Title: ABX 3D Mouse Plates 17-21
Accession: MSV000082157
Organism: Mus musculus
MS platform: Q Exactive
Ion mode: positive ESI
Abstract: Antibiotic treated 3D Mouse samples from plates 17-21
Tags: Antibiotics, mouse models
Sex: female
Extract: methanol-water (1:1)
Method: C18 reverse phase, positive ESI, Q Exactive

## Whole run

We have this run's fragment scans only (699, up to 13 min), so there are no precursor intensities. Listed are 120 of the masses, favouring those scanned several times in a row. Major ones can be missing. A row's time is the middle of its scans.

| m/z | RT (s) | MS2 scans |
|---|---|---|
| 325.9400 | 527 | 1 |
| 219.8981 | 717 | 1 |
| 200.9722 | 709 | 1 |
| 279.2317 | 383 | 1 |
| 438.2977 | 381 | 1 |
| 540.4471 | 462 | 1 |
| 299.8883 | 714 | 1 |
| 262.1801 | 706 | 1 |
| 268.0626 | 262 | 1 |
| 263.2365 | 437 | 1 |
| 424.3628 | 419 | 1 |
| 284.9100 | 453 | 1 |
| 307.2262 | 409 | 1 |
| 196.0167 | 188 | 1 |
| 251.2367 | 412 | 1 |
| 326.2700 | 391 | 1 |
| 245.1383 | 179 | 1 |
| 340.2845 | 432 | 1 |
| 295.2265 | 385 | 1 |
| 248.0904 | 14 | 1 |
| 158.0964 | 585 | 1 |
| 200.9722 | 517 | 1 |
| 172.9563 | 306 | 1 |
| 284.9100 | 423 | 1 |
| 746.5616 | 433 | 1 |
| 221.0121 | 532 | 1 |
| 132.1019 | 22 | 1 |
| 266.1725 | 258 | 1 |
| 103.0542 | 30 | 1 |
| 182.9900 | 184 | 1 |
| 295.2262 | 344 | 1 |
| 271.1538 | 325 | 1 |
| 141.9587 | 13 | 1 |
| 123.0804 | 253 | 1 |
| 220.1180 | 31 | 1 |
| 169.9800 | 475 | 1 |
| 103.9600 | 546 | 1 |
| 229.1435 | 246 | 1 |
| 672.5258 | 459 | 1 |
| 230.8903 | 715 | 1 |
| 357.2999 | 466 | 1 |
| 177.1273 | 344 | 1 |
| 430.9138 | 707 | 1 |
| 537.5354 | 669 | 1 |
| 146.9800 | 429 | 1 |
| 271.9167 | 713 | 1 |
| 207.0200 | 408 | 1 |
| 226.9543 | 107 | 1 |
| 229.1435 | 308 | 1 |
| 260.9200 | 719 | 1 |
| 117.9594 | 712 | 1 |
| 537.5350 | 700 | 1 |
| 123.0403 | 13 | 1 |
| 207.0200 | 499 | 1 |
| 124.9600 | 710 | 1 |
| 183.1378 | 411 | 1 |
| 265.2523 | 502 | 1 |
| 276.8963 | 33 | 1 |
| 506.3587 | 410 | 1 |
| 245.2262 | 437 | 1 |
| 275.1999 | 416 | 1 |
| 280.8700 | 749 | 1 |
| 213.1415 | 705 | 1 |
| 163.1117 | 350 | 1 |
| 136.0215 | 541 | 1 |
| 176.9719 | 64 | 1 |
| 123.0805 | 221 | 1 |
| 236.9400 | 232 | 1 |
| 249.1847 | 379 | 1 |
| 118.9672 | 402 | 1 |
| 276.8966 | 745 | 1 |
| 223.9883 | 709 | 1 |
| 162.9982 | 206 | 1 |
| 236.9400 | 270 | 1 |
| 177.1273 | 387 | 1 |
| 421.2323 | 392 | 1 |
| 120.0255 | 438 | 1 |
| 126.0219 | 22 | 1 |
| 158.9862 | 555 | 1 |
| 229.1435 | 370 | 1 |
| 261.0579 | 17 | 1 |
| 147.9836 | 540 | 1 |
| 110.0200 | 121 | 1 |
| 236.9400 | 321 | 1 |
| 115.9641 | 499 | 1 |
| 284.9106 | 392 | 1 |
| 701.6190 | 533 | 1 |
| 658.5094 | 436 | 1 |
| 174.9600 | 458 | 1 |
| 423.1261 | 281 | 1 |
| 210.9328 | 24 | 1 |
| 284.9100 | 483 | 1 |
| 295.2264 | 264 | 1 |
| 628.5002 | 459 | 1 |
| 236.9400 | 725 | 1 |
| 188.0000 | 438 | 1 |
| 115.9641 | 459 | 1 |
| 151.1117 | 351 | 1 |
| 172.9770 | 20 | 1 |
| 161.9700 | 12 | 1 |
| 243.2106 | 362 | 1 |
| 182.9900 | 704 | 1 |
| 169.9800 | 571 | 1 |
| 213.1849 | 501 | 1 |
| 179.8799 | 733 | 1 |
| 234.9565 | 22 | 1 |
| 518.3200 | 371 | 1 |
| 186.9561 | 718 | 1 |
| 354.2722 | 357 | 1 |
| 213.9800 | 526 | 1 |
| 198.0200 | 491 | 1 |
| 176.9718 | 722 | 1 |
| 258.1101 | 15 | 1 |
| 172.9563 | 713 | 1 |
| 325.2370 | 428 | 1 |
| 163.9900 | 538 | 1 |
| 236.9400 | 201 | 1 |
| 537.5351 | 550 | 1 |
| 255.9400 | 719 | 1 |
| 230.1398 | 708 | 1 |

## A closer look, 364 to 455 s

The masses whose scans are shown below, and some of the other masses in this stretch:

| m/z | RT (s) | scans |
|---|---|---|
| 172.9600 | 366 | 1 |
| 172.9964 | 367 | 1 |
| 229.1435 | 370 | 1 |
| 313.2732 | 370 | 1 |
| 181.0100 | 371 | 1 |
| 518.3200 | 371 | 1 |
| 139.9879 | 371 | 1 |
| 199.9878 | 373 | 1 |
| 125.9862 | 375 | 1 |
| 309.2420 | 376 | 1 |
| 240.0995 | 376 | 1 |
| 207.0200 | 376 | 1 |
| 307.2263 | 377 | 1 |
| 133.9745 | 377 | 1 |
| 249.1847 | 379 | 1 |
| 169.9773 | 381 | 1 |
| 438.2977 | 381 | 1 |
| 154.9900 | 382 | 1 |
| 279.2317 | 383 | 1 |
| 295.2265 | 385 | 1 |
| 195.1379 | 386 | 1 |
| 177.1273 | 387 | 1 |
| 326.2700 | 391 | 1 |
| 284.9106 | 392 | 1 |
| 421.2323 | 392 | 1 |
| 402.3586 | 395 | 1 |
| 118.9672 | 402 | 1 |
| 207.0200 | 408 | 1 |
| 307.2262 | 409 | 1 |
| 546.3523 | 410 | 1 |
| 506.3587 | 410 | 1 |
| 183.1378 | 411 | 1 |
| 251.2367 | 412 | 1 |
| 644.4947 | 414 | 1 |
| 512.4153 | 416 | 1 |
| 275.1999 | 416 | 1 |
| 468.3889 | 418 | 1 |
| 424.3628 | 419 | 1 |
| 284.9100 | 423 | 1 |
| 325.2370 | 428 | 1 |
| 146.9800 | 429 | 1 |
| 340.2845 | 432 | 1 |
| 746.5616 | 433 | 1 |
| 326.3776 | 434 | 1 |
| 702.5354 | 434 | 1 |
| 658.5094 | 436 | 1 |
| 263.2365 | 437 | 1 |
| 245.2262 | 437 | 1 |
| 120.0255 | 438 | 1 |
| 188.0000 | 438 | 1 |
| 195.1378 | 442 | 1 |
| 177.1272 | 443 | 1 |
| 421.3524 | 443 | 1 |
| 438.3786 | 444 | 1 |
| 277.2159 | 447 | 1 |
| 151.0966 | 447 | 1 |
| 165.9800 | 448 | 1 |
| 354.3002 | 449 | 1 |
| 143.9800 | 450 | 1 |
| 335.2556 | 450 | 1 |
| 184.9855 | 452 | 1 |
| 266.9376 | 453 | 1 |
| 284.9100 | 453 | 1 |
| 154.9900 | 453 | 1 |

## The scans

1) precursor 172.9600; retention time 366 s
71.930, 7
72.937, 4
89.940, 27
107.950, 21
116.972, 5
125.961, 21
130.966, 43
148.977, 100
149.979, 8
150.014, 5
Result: Likely inorganic or metal-containing ion. Confidence 0.80.

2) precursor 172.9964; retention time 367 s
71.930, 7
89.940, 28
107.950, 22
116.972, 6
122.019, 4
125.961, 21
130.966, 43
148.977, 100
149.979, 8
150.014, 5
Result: Likely inorganic or metal-containing ion. Confidence 0.80.

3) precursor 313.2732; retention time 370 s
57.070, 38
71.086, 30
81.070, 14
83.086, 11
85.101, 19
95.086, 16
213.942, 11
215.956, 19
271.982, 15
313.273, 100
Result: Probably MG 16:0, C19H38O4, as [M+H-H2O]+. Confidence 0.81.
Peak formulas, by exact mass: 57.070 = C4H9+ | 71.086 = C5H11+ | 81.070 = C6H9+ | 83.086 = C6H11+ | 85.101 = C6H13+ | 95.086 = C7H11+ | 313.273 = C19H37O3+ (precursor)

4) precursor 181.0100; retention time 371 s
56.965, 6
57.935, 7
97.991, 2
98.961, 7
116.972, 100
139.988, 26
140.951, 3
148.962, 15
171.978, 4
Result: Likely inorganic or metal-containing ion. Confidence 0.80.

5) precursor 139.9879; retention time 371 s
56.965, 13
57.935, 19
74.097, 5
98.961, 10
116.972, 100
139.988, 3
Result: Likely inorganic or metal-containing ion. This scan alone may not settle the call. Confidence 0.78.

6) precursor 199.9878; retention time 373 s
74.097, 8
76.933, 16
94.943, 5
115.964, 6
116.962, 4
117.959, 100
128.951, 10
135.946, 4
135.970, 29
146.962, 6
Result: Likely inorganic or metal-containing ion. Confidence 0.80.

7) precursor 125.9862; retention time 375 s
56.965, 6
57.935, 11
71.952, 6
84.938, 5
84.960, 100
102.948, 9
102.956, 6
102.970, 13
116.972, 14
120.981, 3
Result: Likely inorganic or metal-containing ion. Confidence 0.80.

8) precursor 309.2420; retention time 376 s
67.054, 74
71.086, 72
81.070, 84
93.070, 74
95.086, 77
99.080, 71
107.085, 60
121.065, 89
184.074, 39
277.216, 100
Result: Mass differences fit CH4O to 277.216.

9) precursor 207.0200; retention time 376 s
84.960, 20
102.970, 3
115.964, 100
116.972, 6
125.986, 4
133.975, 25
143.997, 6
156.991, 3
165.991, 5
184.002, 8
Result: Likely inorganic or metal-containing ion. Confidence 0.80.

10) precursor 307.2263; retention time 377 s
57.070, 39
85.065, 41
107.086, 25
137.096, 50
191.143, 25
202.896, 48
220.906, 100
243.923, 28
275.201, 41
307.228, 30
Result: Tentative composition C19H31O3+. Confidence 0.78.
Peak formulas, by exact mass: 57.070 = C4H9+ | 85.065 = C5H9O+ | 107.086 = C8H11+ | 137.096 = C9H13O+ | 191.143 = C13H19O+ | 275.201 = C18H27O2+ loss of CH4O | 307.228 = C19H31O3+ (precursor)

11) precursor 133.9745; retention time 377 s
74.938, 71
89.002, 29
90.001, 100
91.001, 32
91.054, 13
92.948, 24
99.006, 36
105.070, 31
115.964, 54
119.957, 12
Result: Likely inorganic or metal-containing ion. This scan alone may not settle the call. Confidence 0.78.

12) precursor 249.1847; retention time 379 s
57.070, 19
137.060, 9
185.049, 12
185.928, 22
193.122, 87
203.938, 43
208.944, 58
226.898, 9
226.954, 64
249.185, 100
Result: Likely 3',5'-Bis(tert-butyl)-4'-hydroxyacetophenone, CC(=O)c1cc(C(C)(C)C)c(O)c(C(C)(C)C)c1 (C16H24O2, [M+H]+).

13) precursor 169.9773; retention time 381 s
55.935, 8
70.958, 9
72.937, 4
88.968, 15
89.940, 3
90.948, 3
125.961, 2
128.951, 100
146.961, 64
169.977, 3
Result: Likely inorganic or metal-containing ion. Confidence 0.80.

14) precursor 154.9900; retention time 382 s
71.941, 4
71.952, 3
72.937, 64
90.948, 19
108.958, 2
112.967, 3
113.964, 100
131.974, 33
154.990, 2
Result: Likely inorganic or metal-containing ion. Confidence 0.80.

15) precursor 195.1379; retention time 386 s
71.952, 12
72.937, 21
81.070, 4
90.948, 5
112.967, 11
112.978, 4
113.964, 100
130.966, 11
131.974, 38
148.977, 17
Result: Likely formula C12H18O2 ([M+H]+, ion C12H19O2+). Much of the strong signal is not assigned to this ion.

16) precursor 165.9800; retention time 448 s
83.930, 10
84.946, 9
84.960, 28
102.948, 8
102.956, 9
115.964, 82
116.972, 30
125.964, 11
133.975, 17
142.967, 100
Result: Likely inorganic or metal-containing ion. Confidence 0.80.

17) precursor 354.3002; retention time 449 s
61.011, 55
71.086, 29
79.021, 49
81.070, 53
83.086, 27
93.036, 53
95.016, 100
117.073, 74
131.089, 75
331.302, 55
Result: Tentative composition C21H40NO3+. Much of the strong signal is not assigned to this ion.

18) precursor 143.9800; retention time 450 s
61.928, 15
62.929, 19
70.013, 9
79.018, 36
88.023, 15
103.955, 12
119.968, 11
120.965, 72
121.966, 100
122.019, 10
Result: Likely inorganic or metal-containing ion. Confidence 0.80.

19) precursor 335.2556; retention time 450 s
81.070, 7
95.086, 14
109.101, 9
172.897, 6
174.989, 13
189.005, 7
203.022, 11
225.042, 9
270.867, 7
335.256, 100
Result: Tentative composition C19H36NaO3+. This ion alone may not settle the call.

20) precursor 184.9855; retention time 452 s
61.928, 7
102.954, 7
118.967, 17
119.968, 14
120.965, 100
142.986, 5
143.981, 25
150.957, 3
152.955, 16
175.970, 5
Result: Likely inorganic or metal-containing ion. Confidence 0.80.

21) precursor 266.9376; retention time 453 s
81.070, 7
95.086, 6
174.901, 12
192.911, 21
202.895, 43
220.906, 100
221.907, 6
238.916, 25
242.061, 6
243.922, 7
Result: Likely inorganic or metal-containing ion. Confidence 0.80.

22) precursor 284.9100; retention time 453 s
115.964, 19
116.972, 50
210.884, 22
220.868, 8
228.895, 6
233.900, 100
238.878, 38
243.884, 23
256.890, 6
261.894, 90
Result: Likely inorganic or metal-containing ion. Confidence 0.80.

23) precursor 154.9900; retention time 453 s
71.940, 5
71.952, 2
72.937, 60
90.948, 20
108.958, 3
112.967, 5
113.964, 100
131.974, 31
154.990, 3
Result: Likely inorganic or metal-containing ion. Confidence 0.80.

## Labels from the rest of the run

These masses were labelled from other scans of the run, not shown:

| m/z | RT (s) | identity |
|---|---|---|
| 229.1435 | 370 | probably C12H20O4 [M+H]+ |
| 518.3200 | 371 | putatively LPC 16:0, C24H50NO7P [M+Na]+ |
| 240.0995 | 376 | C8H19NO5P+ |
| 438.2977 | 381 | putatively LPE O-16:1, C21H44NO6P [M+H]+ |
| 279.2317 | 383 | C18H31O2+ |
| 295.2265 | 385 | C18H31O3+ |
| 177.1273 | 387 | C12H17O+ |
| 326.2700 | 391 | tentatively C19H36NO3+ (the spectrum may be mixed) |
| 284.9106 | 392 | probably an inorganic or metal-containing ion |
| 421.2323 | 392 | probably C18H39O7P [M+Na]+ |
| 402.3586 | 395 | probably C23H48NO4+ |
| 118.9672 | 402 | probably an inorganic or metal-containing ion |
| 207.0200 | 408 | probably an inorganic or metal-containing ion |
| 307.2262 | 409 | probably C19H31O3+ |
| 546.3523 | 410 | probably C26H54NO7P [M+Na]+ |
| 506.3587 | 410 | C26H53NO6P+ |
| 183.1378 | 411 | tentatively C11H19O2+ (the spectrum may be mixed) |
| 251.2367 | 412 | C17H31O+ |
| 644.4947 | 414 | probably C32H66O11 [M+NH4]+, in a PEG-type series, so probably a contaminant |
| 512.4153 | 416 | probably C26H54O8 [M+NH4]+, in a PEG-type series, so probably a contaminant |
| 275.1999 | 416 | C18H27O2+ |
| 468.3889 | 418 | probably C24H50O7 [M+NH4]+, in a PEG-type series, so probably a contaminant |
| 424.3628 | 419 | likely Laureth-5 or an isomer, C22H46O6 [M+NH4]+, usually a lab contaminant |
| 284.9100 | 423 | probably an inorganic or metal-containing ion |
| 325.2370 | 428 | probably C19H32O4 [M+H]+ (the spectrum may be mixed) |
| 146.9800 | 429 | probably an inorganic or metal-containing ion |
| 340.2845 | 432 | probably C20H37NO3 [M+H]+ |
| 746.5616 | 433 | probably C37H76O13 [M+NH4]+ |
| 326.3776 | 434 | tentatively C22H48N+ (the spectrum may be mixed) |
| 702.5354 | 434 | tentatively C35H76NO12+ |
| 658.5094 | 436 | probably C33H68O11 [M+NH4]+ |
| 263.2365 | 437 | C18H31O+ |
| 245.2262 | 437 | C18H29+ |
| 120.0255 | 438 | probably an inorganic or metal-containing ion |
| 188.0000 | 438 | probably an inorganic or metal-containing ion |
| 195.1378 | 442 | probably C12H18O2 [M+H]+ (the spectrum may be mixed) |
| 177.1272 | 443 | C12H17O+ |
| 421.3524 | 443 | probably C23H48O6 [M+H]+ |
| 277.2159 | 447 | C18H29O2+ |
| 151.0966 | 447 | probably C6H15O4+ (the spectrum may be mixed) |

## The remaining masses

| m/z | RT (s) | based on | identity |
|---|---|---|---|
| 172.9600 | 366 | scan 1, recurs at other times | probably an inorganic or metal-containing ion (perhaps background, or a peak's tail) |
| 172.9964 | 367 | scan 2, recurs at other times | probably an inorganic or metal-containing ion (perhaps background, or a peak's tail) |
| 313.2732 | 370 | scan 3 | likely MG 16:0, C19H38O4 [M+H-H2O]+ |
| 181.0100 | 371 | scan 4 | probably an inorganic or metal-containing ion |
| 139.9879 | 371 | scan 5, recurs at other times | probably an inorganic or metal-containing ion (perhaps background, or a peak's tail) |
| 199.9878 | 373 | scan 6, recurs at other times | probably an inorganic or metal-containing ion (perhaps background, or a peak's tail) |
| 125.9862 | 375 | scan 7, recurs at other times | probably an inorganic or metal-containing ion (perhaps background, or a peak's tail) |
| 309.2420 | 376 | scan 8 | unlabelled |
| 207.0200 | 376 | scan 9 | probably an inorganic or metal-containing ion |
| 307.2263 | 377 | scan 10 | tentatively C19H31O3+ |
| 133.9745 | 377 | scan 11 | probably an inorganic or metal-containing ion |
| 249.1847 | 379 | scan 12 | likely 3',5'-Bis(tert-butyl)-4'-hydroxyacetophenone, C16H24O2 [M+H]+, usually a lab contaminant |
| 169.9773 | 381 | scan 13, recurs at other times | probably an inorganic or metal-containing ion (perhaps background, or a peak's tail) |
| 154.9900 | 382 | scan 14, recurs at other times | probably an inorganic or metal-containing ion (perhaps background, or a peak's tail) |
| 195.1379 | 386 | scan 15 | probably C12H18O2 [M+H]+ (the spectrum may be mixed) |
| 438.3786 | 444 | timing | probably [M+NH4]+ of the molecule that gives 421.3524 (C23H48O6) |
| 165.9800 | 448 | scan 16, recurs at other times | probably an inorganic or metal-containing ion (perhaps background, or a peak's tail) |
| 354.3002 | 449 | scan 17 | tentatively C21H40NO3+ (the spectrum may be mixed) |
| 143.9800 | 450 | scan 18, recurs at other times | probably an inorganic or metal-containing ion (perhaps background, or a peak's tail) |
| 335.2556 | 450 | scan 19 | tentatively C19H36NaO3+ |
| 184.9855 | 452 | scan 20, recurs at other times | probably an inorganic or metal-containing ion (perhaps background, or a peak's tail) |
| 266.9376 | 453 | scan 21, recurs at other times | probably an inorganic or metal-containing ion (perhaps background, or a peak's tail) |
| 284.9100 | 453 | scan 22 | probably an inorganic or metal-containing ion |
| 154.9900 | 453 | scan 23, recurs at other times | probably an inorganic or metal-containing ion (perhaps background, or a peak's tail) |

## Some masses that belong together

- At 443 s, 2 masses probably come from one molecule, C23H48O6: 421.3524 [M+H]+ and 438.3786 [M+NH4]+.